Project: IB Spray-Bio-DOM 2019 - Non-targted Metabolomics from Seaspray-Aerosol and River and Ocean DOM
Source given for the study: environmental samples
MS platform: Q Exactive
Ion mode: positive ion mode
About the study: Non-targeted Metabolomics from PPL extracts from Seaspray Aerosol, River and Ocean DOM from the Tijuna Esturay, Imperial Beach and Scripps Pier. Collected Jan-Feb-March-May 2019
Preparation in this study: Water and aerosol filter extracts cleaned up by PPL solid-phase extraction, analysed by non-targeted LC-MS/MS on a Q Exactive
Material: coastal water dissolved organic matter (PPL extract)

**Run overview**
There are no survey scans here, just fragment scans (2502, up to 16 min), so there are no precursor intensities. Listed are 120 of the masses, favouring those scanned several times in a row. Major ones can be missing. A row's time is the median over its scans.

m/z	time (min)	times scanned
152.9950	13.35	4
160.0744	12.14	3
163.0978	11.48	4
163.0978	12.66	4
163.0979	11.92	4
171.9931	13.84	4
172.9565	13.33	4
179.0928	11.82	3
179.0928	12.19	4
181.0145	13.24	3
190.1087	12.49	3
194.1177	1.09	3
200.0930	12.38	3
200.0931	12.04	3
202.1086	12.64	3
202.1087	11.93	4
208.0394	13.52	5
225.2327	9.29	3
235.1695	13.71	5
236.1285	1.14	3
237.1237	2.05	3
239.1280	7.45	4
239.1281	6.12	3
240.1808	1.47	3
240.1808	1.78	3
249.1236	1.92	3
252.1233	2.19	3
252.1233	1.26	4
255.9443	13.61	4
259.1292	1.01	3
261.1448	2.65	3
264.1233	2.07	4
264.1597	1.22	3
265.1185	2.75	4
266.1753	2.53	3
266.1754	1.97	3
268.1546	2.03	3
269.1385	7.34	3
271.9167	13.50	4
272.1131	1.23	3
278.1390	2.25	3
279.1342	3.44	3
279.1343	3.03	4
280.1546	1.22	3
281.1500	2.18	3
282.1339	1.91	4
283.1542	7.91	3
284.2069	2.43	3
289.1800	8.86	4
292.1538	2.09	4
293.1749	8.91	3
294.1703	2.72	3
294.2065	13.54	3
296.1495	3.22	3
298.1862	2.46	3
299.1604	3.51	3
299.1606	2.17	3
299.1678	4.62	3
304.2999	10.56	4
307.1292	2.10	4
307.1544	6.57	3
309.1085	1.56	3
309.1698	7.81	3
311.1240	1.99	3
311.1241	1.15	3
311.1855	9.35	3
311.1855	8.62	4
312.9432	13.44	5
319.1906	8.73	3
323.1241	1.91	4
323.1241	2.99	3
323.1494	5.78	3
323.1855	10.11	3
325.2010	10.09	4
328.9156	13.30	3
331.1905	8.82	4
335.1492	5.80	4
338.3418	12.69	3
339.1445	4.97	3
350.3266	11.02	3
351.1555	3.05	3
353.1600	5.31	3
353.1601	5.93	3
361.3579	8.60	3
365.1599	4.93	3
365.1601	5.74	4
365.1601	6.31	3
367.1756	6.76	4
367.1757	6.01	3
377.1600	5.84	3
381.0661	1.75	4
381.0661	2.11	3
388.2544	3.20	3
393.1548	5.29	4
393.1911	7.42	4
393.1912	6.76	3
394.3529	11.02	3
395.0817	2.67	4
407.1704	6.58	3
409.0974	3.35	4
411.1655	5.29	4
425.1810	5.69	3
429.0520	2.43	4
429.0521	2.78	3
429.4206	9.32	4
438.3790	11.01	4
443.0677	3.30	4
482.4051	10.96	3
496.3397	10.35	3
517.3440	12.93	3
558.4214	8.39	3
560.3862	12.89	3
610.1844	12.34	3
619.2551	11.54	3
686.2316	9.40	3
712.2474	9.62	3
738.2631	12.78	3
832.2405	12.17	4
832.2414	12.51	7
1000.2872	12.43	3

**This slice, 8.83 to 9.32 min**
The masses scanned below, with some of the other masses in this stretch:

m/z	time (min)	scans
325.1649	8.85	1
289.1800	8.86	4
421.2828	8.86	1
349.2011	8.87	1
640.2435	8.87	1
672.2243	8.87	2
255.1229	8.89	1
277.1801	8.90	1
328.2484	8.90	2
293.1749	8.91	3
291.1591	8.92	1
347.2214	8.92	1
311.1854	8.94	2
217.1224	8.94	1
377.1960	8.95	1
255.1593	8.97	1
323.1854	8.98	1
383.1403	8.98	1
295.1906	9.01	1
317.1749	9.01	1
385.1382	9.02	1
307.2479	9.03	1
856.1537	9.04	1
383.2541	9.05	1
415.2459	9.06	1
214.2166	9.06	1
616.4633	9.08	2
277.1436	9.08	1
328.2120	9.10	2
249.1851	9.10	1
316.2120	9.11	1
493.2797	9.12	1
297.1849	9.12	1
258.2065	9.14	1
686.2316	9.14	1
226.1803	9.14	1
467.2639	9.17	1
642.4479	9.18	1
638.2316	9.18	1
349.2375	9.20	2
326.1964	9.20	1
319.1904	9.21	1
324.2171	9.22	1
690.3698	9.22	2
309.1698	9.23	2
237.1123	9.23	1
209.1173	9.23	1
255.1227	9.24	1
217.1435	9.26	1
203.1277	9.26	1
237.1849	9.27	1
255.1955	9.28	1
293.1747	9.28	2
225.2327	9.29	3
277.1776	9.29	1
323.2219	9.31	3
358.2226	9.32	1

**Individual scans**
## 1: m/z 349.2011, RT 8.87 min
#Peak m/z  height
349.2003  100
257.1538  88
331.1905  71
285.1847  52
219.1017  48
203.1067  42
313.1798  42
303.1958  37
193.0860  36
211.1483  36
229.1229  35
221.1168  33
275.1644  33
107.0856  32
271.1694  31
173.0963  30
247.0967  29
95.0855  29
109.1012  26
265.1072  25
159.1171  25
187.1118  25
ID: C20H29O5+; most likely C20H28O5 as [M+H]+. No structure assigned. Confidence 0.89.
Peaks: m/z 95.0855 C7H11+; m/z 107.0856 C8H11+; m/z 109.1012 C8H13+; m/z 159.1171 C12H15+; m/z 173.0963 C12H13O+; m/z 187.1118 C13H15O+; m/z 193.0860 C11H13O3+; m/z 203.1067 C13H15O2+; m/z 211.1483 C16H19+; m/z 219.1017 C13H15O3+; m/z 221.1168 C13H17O3+; m/z 229.1229 C15H17O2+; m/z 247.0967 C14H15O4+; m/z 257.1538 C17H21O2+; m/z 265.1072 C14H17O5+; m/z 271.1694 C18H23O2+; m/z 275.1644 C17H23O3+; m/z 285.1847 C19H25O2+; m/z 303.1958 C19H27O3+; m/z 313.1798 C20H25O3+; m/z 331.1905 C20H27O4+; m/z 349.2003 precursor

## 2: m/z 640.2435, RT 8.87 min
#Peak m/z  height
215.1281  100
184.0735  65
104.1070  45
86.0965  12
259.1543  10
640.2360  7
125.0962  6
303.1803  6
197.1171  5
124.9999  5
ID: Small ions: 125.0962 C8H13O+, 104.1070 C5H14NO+, 86.0965 C5H12N+. Candidate ion formulas, none certain: C26H42NO17+, score 0.49; C30H44NO10P2+, score 0.48.

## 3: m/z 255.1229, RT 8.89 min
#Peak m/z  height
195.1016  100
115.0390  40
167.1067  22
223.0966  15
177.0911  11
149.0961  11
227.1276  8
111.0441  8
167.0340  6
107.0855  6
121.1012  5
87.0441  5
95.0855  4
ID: C13H19O5+; most likely C13H18O5 as [M+H]+. No structure assigned. Confidence 0.87.
Peaks: m/z 87.0441 C4H7O2+; m/z 95.0855 C7H11+; m/z 107.0855 C8H11+; m/z 111.0441 C6H7O2+; m/z 115.0390 C5H7O3+; m/z 121.1012 C9H13+; m/z 149.0961 C10H13O+; m/z 167.0340 C8H7O4+; m/z 167.1067 C10H15O2+; m/z 177.0911 C11H13O2+; m/z 195.1016 C11H15O3+; m/z 223.0966 C12H15O4+; m/z 227.1276 C12H19O4+

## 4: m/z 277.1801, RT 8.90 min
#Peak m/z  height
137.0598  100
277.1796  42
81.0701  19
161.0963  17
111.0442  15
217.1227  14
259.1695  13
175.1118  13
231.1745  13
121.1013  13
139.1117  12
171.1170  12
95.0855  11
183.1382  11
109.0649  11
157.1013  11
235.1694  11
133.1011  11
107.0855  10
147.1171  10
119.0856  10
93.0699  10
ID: Ion formula C17H25O3+; adduct and structure open. Confidence 1.00.
Peaks: m/z 81.0701 C6H9+; m/z 93.0699 C7H9+; m/z 95.0855 C7H11+; m/z 107.0855 C8H11+; m/z 109.0649 C7H9O+; m/z 111.0442 C6H7O2+; m/z 119.0856 C9H11+; m/z 121.1013 C9H13+; m/z 133.1011 C10H13+; m/z 137.0598 C8H9O2+; m/z 139.1117 C9H15O+; m/z 147.1171 C11H15+; m/z 157.1013 C12H13+; m/z 161.0963 C11H13O+; m/z 171.1170 C13H15+; m/z 175.1118 C12H15O+; m/z 183.1382 C11H19O2+; m/z 217.1227 C14H17O2+; m/z 231.1745 C16H23O+; m/z 235.1694 C15H23O2+; m/z 259.1695 C17H23O2+; m/z 277.1796 precursor

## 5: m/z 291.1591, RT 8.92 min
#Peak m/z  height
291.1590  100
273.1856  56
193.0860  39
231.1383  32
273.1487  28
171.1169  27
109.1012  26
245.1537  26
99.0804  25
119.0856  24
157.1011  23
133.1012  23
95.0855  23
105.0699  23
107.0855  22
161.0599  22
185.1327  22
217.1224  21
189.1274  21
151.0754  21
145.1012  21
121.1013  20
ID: Ion formula C17H23O4+; adduct and structure open. Confidence 1.00.
Peaks: m/z 95.0855 C7H11+; m/z 99.0804 C6H11O+; m/z 105.0699 C8H9+; m/z 107.0855 C8H11+; m/z 109.1012 C8H13+; m/z 119.0856 C9H11+; m/z 121.1013 C9H13+; m/z 133.1012 C10H13+; m/z 145.1012 C11H13+; m/z 151.0754 C9H11O2+; m/z 157.1011 C12H13+; m/z 161.0599 C10H9O2+; m/z 171.1169 C13H15+; m/z 185.1327 C14H17+; m/z 189.1274 C13H17O+; m/z 193.0860 C11H13O3+; m/z 217.1224 C14H17O2+; m/z 231.1383 C15H19O2+; m/z 245.1537 C16H21O2+; m/z 273.1487 C17H21O3+; m/z 291.1590 precursor

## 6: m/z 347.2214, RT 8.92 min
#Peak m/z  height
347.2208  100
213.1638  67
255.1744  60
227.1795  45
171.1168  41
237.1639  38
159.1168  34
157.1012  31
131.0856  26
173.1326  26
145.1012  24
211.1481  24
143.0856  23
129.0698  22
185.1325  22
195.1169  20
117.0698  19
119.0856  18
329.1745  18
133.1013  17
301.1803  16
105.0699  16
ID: Ion formula C21H31O4+; adduct and structure open. Confidence 1.00.
Peaks: m/z 105.0699 C8H9+; m/z 117.0698 C9H9+; m/z 119.0856 C9H11+; m/z 129.0698 C10H9+; m/z 131.0856 C10H11+; m/z 133.1013 C10H13+; m/z 143.0856 C11H11+; m/z 145.1012 C11H13+; m/z 157.1012 C12H13+; m/z 159.1168 C12H15+; m/z 171.1168 C13H15+; m/z 173.1326 C13H17+; m/z 185.1325 C14H17+; m/z 211.1481 C16H19+; m/z 213.1638 C16H21+; m/z 227.1795 C17H23+; m/z 237.1639 C18H21+; m/z 255.1744 C18H23O+; m/z 301.1803 C19H25O3+; m/z 347.2208 precursor

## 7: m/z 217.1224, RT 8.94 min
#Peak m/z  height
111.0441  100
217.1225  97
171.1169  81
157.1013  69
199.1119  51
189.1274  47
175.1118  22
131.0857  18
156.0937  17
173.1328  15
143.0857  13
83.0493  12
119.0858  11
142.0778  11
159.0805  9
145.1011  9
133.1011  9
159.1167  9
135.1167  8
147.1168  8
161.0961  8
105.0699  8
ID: Ion formula C14H17O2+; adduct and structure open. Confidence 1.00.
Peaks: m/z 83.0493 C5H7O+; m/z 105.0699 C8H9+; m/z 111.0441 C6H7O2+; m/z 119.0858 C9H11+; m/z 131.0857 C10H11+; m/z 133.1011 C10H13+; m/z 135.1167 C10H15+; m/z 142.0778 C11H10+•; m/z 143.0857 C11H11+; m/z 145.1011 C11H13+; m/z 147.1168 C11H15+; m/z 156.0937 C12H12+•; m/z 157.1013 C12H13+; m/z 159.0805 C11H11O+; m/z 159.1167 C12H15+; m/z 161.0961 C11H13O+; m/z 171.1169 C13H15+; m/z 173.1328 C13H17+; m/z 175.1118 C12H15O+; m/z 189.1274 C13H17O+; m/z 199.1119 C14H15O+; m/z 217.1225 precursor

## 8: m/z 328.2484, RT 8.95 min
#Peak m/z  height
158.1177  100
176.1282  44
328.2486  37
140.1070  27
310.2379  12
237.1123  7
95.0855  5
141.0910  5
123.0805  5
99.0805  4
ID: [M+H]+ of C18H33NO4; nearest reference CC(C)CC1NC(=O)CCCCCCCC(C)OC(=O)CC1O, or a close isomer.
Peaks: m/z 123.0805 C8H11O+; m/z 140.1070 C8H14NO+; m/z 158.1177 C8H16NO2+; m/z 176.1282 C8H18NO3+; m/z 310.2379 C18H32NO3+; m/z 328.2486 precursor

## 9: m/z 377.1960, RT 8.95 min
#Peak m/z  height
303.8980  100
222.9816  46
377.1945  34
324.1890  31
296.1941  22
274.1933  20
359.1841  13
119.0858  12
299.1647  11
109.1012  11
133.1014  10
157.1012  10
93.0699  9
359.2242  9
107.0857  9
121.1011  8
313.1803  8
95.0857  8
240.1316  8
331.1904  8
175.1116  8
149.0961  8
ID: C21H29O6+; most likely C21H28O6 as [M+H]+. No structure assigned. Much of the strong signal is not assigned to this ion.

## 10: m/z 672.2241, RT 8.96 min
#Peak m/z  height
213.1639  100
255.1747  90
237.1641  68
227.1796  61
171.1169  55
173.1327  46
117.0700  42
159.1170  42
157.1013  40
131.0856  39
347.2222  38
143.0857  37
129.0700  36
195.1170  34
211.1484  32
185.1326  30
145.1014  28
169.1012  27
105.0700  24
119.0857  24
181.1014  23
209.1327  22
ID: Small ions: 173.1327 C13H17+, 171.1169 C13H15+, 169.1012 C13H13+, 159.1170 C12H15+, 157.1013 C12H13+, 145.1014 C11H13+, 143.0857 C11H11+, 131.0856 C10H11+, 129.0700 C10H9+, 119.0857 C9H11+, 117.0700 C9H9+, 105.0700 C8H9+.

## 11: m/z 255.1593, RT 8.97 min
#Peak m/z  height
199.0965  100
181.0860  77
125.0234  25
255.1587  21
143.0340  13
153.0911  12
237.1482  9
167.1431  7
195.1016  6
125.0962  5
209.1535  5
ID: Ion formula C14H23O4+; adduct and structure open. Confidence 0.99.
Peaks: m/z 125.0234 C6H5O3+; m/z 125.0962 C8H13O+; m/z 143.0340 C6H7O4+; m/z 153.0911 C9H13O2+; m/z 167.1431 C11H19O+; m/z 181.0860 C10H13O3+; m/z 195.1016 C11H15O3+; m/z 199.0965 C10H15O4+; m/z 209.1535 C13H21O2+; m/z 237.1482 C14H21O3+; m/z 255.1587 precursor

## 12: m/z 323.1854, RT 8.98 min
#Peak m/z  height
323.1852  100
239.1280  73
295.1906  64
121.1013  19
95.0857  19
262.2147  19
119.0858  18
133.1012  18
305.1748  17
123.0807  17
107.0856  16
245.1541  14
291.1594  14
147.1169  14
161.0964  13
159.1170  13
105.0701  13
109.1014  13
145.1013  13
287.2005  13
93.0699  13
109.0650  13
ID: Ion formula C18H27O5+; adduct and structure open. Confidence 0.96.
Peaks: m/z 93.0699 C7H9+; m/z 95.0857 C7H11+; m/z 105.0701 C8H9+; m/z 107.0856 C8H11+; m/z 109.0650 C7H9O+; m/z 109.1014 C8H13+; m/z 119.0858 C9H11+; m/z 121.1013 C9H13+; m/z 123.0807 C8H11O+; m/z 133.1012 C10H13+; m/z 145.1013 C11H13+; m/z 147.1169 C11H15+; m/z 159.1170 C12H15+; m/z 161.0964 C11H13O+; m/z 239.1280 C13H19O4+; m/z 245.1541 C16H21O2+; m/z 291.1594 C17H23O4+; m/z 295.1906 C17H27O4+; m/z 305.1748 C18H25O4+; m/z 323.1852 precursor

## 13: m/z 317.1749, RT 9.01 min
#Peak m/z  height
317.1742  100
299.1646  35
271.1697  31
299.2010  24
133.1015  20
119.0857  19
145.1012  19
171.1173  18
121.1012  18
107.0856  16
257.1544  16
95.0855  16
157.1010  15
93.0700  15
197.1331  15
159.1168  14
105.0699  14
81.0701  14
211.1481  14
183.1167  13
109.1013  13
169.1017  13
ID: Ion formula C19H25O4+; adduct and structure open. Confidence 0.99.
Peaks: m/z 81.0701 C6H9+; m/z 93.0700 C7H9+; m/z 95.0855 C7H11+; m/z 105.0699 C8H9+; m/z 107.0856 C8H11+; m/z 109.1013 C8H13+; m/z 119.0857 C9H11+; m/z 121.1012 C9H13+; m/z 133.1015 C10H13+; m/z 145.1012 C11H13+; m/z 157.1010 C12H13+; m/z 159.1168 C12H15+; m/z 169.1017 C13H13+; m/z 171.1173 C13H15+; m/z 183.1167 C14H15+; m/z 197.1331 C15H17+; m/z 211.1481 C16H19+; m/z 257.1544 C17H21O2+; m/z 271.1697 C18H23O2+; m/z 299.1646 C19H23O3+; m/z 317.1742 precursor

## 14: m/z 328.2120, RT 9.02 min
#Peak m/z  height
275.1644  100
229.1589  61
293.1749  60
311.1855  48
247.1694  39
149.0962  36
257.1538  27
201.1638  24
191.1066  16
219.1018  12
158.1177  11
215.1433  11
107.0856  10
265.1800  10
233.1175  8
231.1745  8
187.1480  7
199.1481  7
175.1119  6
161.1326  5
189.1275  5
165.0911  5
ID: Ion formula C17H30NO5+; adduct and structure open. Confidence 1.00.
Peaks: m/z 107.0856 C8H11+; m/z 149.0962 C10H13O+; m/z 158.1177 C8H16NO2+; m/z 161.1326 C12H17+; m/z 165.0911 C10H13O2+; m/z 175.1119 C12H15O+; m/z 187.1480 C14H19+; m/z 199.1481 C15H19+; m/z 201.1638 C15H21+; m/z 215.1433 C15H19O+; m/z 229.1589 C16H21O+; m/z 231.1745 C16H23O+; m/z 233.1175 C14H17O3+; m/z 247.1694 C16H23O2+; m/z 257.1538 C17H21O2+; m/z 265.1800 C16H25O3+; m/z 275.1644 C17H23O3+; m/z 293.1749 C17H25O4+; m/z 311.1855 C17H27O5+

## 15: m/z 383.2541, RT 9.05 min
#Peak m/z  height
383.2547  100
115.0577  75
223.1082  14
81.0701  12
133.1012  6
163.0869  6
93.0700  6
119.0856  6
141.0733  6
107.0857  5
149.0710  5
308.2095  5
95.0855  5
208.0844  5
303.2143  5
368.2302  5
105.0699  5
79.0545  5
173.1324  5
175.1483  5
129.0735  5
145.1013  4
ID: Small ions: 173.1324 C13H17+, 145.1013 C11H13+, 133.1012 C10H13+, 119.0856 C9H11+, 107.0857 C8H11+, 105.0699 C8H9+, 95.0855 C7H11+, 93.0700 C7H9+, 81.0701 C6H9+, 79.0545 C6H7+.

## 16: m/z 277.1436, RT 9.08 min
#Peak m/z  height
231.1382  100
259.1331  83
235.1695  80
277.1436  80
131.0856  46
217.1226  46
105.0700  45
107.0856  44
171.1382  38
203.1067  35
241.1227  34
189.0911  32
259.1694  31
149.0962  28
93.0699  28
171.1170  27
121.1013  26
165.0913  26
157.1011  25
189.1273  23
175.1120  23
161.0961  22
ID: Ion formula C16H21O4+; adduct and structure open. Confidence 1.00.
Peaks: m/z 93.0699 C7H9+; m/z 105.0700 C8H9+; m/z 107.0856 C8H11+; m/z 121.1013 C9H13+; m/z 131.0856 C10H11+; m/z 149.0962 C10H13O+; m/z 157.1011 C12H13+; m/z 161.0961 C11H13O+; m/z 165.0913 C10H13O2+; m/z 171.1170 C13H15+; m/z 175.1120 C12H15O+; m/z 189.0911 C12H13O2+; m/z 189.1273 C13H17O+; m/z 203.1067 C13H15O2+; m/z 217.1226 C14H17O2+; m/z 231.1382 C15H19O2+; m/z 241.1227 C16H17O2+; m/z 259.1331 C16H19O3+; m/z 277.1436 precursor

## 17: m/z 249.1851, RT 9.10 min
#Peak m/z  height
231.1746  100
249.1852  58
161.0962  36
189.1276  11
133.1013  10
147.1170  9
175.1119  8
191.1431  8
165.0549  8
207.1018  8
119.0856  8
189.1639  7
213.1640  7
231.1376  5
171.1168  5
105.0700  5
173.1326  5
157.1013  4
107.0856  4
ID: C16H25O2+; most likely C16H24O2 as [M+H]+. No structure assigned. Confidence 0.82.
Peaks: m/z 105.0700 C8H9+; m/z 107.0856 C8H11+; m/z 119.0856 C9H11+; m/z 133.1013 C10H13+; m/z 147.1170 C11H15+; m/z 161.0962 C11H13O+; m/z 171.1168 C13H15+; m/z 173.1326 C13H17+; m/z 175.1119 C12H15O+; m/z 189.1276 C13H17O+; m/z 189.1639 C14H21+; m/z 191.1431 C13H19O+; m/z 213.1640 C16H21+; m/z 231.1746 C16H23O+; m/z 249.1852 precursor

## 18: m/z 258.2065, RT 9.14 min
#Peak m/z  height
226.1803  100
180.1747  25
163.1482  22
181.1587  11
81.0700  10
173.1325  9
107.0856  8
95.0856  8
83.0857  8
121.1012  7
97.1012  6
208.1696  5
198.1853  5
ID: Ion formula C14H28NO3+; adduct and structure open. Confidence 1.00. Likely class: Fatty Acyls.
Peaks: m/z 81.0700 C6H9+; m/z 83.0857 C6H11+; m/z 95.0856 C7H11+; m/z 97.1012 C7H13+; m/z 107.0856 C8H11+; m/z 121.1012 C9H13+; m/z 163.1482 C12H19+; m/z 173.1325 C13H17+; m/z 180.1747 C12H22N+; m/z 181.1587 C12H21O+; m/z 198.1853 C12H24NO+; m/z 208.1696 C13H22NO+; m/z 226.1803 C13H24NO2+

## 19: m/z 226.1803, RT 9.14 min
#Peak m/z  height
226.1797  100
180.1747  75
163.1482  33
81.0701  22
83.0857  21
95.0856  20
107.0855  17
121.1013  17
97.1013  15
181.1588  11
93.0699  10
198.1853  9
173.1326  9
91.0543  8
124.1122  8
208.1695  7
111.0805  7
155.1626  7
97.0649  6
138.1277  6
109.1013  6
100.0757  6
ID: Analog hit: Brassylic acid | O=C(O)CCCCCCCCCCCC(=O)O | [M+H-H2O]+ | delta -0.9840 | +HN -O. Ion formula C13H24NO2+. Likely change: O replaced by NH (such as acid to amide). The formula is firmer than the structure.
Peaks: m/z 81.0701 C6H9+; m/z 83.0857 C6H11+; m/z 91.0543 C7H7+; m/z 93.0699 C7H9+; m/z 95.0856 C7H11+; m/z 97.0649 C6H9O+; m/z 97.1013 C7H13+; m/z 100.0757 C5H10NO+; m/z 107.0855 C8H11+; m/z 109.1013 C8H13+; m/z 111.0805 C7H11O+; m/z 121.1013 C9H13+; m/z 124.1122 C8H14N+; m/z 138.1277 C9H16N+; m/z 163.1482 C12H19+; m/z 173.1326 C13H17+; m/z 180.1747 C12H22N+; m/z 181.1588 C12H21O+; m/z 208.1695 C13H22NO+; m/z 226.1797 precursor

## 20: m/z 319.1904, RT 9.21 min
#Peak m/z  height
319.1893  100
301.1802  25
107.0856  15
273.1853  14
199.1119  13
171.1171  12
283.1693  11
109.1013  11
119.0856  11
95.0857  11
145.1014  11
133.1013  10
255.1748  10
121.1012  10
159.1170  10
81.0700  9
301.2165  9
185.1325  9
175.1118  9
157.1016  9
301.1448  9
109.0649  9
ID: Level 3: related to the [M+H]+ ion of parthenolide, C=C1C(=O)OC2C1CCC(C)=CCCC1(C)OC21, with +C4H6O (+70.0419 Da). Formula C19H26O4, [M+H]+. Treat the relationship as a lead only.
Peaks: m/z 81.0700 C6H9+; m/z 95.0857 C7H11+; m/z 107.0856 C8H11+; m/z 109.0649 C7H9O+; m/z 109.1013 C8H13+; m/z 119.0856 C9H11+; m/z 121.1012 C9H13+; m/z 133.1013 C10H13+; m/z 145.1014 C11H13+; m/z 157.1016 C12H13+; m/z 159.1170 C12H15+; m/z 171.1171 C13H15+; m/z 175.1118 C12H15O+; m/z 185.1325 C14H17+; m/z 199.1119 C14H15O+; m/z 255.1748 C18H23O+; m/z 273.1853 C18H25O2+; m/z 283.1693 C19H23O2+; m/z 301.1802 C19H25O3+; m/z 319.1893 precursor

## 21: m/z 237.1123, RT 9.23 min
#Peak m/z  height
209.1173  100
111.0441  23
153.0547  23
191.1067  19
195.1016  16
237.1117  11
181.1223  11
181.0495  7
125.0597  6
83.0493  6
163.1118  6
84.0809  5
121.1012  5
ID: Ion formula C13H17O4+; adduct and structure open. Confidence 0.99.
Peaks: m/z 83.0493 C5H7O+; m/z 111.0441 C6H7O2+; m/z 121.1012 C9H13+; m/z 125.0597 C7H9O2+; m/z 153.0547 C8H9O3+; m/z 163.1118 C11H15O+; m/z 181.0495 C9H9O4+; m/z 181.1223 C11H17O2+; m/z 191.1067 C12H15O2+; m/z 195.1016 C11H15O3+; m/z 209.1173 C12H17O3+; m/z 237.1117 precursor

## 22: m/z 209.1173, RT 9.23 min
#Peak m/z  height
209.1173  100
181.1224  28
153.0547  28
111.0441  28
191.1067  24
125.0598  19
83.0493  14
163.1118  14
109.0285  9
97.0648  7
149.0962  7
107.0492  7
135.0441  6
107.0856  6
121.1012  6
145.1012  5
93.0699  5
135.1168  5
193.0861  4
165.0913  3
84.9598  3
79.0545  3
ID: Ion formula C12H17O3+; adduct and structure open. Confidence 1.00.
Peaks: m/z 79.0545 C6H7+; m/z 83.0493 C5H7O+; m/z 93.0699 C7H9+; m/z 97.0648 C6H9O+; m/z 107.0492 C7H7O+; m/z 107.0856 C8H11+; m/z 109.0285 C6H5O2+; m/z 111.0441 C6H7O2+; m/z 121.1012 C9H13+; m/z 125.0598 C7H9O2+; m/z 135.0441 C8H7O2+; m/z 135.1168 C10H15+; m/z 145.1012 C11H13+; m/z 149.0962 C10H13O+; m/z 153.0547 C8H9O3+; m/z 163.1118 C11H15O+; m/z 165.0913 C10H13O2+; m/z 181.1224 C11H17O2+; m/z 191.1067 C12H15O2+; m/z 193.0861 C11H13O3+; m/z 209.1173 precursor

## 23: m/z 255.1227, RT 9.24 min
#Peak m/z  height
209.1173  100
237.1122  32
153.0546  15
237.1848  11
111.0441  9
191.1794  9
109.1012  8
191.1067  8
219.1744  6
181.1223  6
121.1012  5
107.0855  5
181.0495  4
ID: C13H19O5+; most likely C13H18O5 as [M+H]+. No structure assigned. Confidence 0.99.
Peaks: m/z 107.0855 C8H11+; m/z 109.1012 C8H13+; m/z 111.0441 C6H7O2+; m/z 121.1012 C9H13+; m/z 153.0546 C8H9O3+; m/z 181.0495 C9H9O4+; m/z 181.1223 C11H17O2+; m/z 191.1067 C12H15O2+; m/z 209.1173 C12H17O3+; m/z 237.1122 C13H17O4+

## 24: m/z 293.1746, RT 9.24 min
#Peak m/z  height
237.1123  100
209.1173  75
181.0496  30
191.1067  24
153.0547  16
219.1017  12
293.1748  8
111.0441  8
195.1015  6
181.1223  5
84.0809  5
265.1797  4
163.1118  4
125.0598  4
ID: C17H25O4+; most likely C17H24O4 as [M+H]+. No structure assigned. Confidence 0.83.
Peaks: m/z 111.0441 C6H7O2+; m/z 125.0598 C7H9O2+; m/z 153.0547 C8H9O3+; m/z 163.1118 C11H15O+; m/z 181.0496 C9H9O4+; m/z 181.1223 C11H17O2+; m/z 191.1067 C12H15O2+; m/z 195.1015 C11H15O3+; m/z 209.1173 C12H17O3+; m/z 219.1017 C13H15O3+; m/z 237.1123 C13H17O4+; m/z 265.1797 C16H25O3+; m/z 293.1748 precursor

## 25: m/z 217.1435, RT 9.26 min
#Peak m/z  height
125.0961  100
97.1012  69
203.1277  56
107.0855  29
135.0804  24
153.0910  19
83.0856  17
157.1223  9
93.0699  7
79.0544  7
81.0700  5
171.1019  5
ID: C11H21O4+; most likely C11H20O4 as [M+H]+. No structure assigned. Confidence 1.00.
Peaks: m/z 79.0544 C6H7+; m/z 81.0700 C6H9+; m/z 83.0856 C6H11+; m/z 93.0699 C7H9+; m/z 97.1012 C7H13+; m/z 107.0855 C8H11+; m/z 125.0961 C8H13O+; m/z 135.0804 C9H11O+; m/z 153.0910 C9H13O2+; m/z 157.1223 C9H17O2+; m/z 171.1019 C9H15O3+; m/z 203.1277 C10H19O4+
Candidates for C11H20O4 [M+H]+, with the chance of each: Dimethyl azelate, COC(=O)CCCCCCCC(=O)OC (58%); 10-Methoxy-10-oxodecanoic acid, COC(=O)CCCCCCCCC(=O)O (4%); something else (38%)

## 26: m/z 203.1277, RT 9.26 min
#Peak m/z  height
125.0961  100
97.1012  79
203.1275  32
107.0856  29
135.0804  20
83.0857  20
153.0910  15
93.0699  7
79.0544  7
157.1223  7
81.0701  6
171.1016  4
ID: Ion formula C10H19O4+; adduct and structure open. Possibly formed in the source. Confidence 1.00.
Peaks: m/z 79.0544 C6H7+; m/z 81.0701 C6H9+; m/z 83.0857 C6H11+; m/z 93.0699 C7H9+; m/z 97.1012 C7H13+; m/z 107.0856 C8H11+; m/z 125.0961 C8H13O+; m/z 135.0804 C9H11O+; m/z 153.0910 C9H13O2+; m/z 157.1223 C9H17O2+; m/z 171.1016 C9H15O3+; m/z 203.1275 precursor

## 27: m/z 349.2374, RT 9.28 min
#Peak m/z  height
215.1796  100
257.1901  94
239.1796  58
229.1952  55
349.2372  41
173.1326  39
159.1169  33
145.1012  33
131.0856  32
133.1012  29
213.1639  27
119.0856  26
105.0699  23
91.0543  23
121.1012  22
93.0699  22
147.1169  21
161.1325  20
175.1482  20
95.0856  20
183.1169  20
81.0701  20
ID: Ion formula C21H33O4+; adduct and structure open. Confidence 1.00.
Peaks: m/z 81.0701 C6H9+; m/z 91.0543 C7H7+; m/z 93.0699 C7H9+; m/z 95.0856 C7H11+; m/z 105.0699 C8H9+; m/z 119.0856 C9H11+; m/z 121.1012 C9H13+; m/z 131.0856 C10H11+; m/z 133.1012 C10H13+; m/z 145.1012 C11H13+; m/z 147.1169 C11H15+; m/z 159.1169 C12H15+; m/z 161.1325 C12H17+; m/z 173.1326 C13H17+; m/z 175.1482 C13H19+; m/z 183.1169 C14H15+; m/z 213.1639 C16H21+; m/z 215.1796 C16H23+; m/z 229.1952 C17H25+; m/z 239.1796 C18H23+; m/z 257.1901 C18H25O+; m/z 349.2372 precursor

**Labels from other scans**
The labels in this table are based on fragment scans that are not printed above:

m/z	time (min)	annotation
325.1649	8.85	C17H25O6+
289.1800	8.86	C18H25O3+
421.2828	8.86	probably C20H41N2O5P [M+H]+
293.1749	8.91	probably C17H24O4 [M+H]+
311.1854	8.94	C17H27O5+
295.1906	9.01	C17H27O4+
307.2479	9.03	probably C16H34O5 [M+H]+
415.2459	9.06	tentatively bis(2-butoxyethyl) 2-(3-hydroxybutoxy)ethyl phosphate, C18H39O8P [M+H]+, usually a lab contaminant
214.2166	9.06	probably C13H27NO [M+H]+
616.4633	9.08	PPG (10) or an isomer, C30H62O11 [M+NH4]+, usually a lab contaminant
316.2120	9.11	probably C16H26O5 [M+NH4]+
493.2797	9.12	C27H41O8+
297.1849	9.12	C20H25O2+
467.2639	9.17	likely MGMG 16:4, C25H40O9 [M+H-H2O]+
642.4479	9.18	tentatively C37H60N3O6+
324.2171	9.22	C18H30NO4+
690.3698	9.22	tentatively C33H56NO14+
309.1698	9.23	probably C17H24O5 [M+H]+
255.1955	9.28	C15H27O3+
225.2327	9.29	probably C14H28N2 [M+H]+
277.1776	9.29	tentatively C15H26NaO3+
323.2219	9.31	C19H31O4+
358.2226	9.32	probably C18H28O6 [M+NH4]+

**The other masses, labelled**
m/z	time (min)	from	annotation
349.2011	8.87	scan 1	probably C20H28O5 [M+H]+
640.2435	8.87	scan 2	unassigned
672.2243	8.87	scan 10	unassigned
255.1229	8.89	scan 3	probably C13H18O5 [M+H]+
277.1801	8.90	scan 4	C17H25O3+
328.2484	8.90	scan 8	tentatively CC(C)CC1NC(=O)CCCCCCCC(C)OC(=O)CC1O or an isomer, C18H33NO4 [M+H]+
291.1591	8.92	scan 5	C17H23O4+
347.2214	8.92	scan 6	C21H31O4+
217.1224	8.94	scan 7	C14H17O2+
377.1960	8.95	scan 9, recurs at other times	probably C21H28O6 [M+H]+ (the spectrum may be mixed) (perhaps background, or a peak's tail)
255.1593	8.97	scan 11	C14H23O4+
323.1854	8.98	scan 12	C18H27O5+
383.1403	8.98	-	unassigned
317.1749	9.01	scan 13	C19H25O4+
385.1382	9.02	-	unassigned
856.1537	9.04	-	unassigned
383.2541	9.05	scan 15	unassigned
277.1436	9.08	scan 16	C16H21O4+
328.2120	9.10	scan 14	C17H30NO5+
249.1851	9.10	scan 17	probably C16H24O2 [M+H]+
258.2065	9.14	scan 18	C14H28NO3+
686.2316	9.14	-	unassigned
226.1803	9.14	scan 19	C13H24NO2+
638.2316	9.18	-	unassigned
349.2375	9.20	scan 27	C21H33O4+
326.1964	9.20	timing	probably [M+NH4]+ of the molecule that gives 309.1698 (C17H24O5)
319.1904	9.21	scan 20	probably C19H26O4 [M+H]+
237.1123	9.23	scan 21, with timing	probably [M+H-H2O]+ of the molecule that gives 255.1227 (C13H18O5)
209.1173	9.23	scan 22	C12H17O3+
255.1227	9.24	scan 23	probably C13H18O5 [M+H]+
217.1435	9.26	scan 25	probably C11H20O4 [M+H]+
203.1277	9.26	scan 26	C10H19O4+
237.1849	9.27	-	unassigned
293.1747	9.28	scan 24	probably C17H24O4 [M+H]+

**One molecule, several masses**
- At 9.23 min, 2 masses probably come from one molecule, C17H24O5: 309.1698 [M+H]+ and 326.1964 [M+NH4]+.
- At 9.24 min, 2 masses probably come from one molecule, C13H18O5: 255.1227 [M+H]+ and 237.1123 [M+H-H2O]+.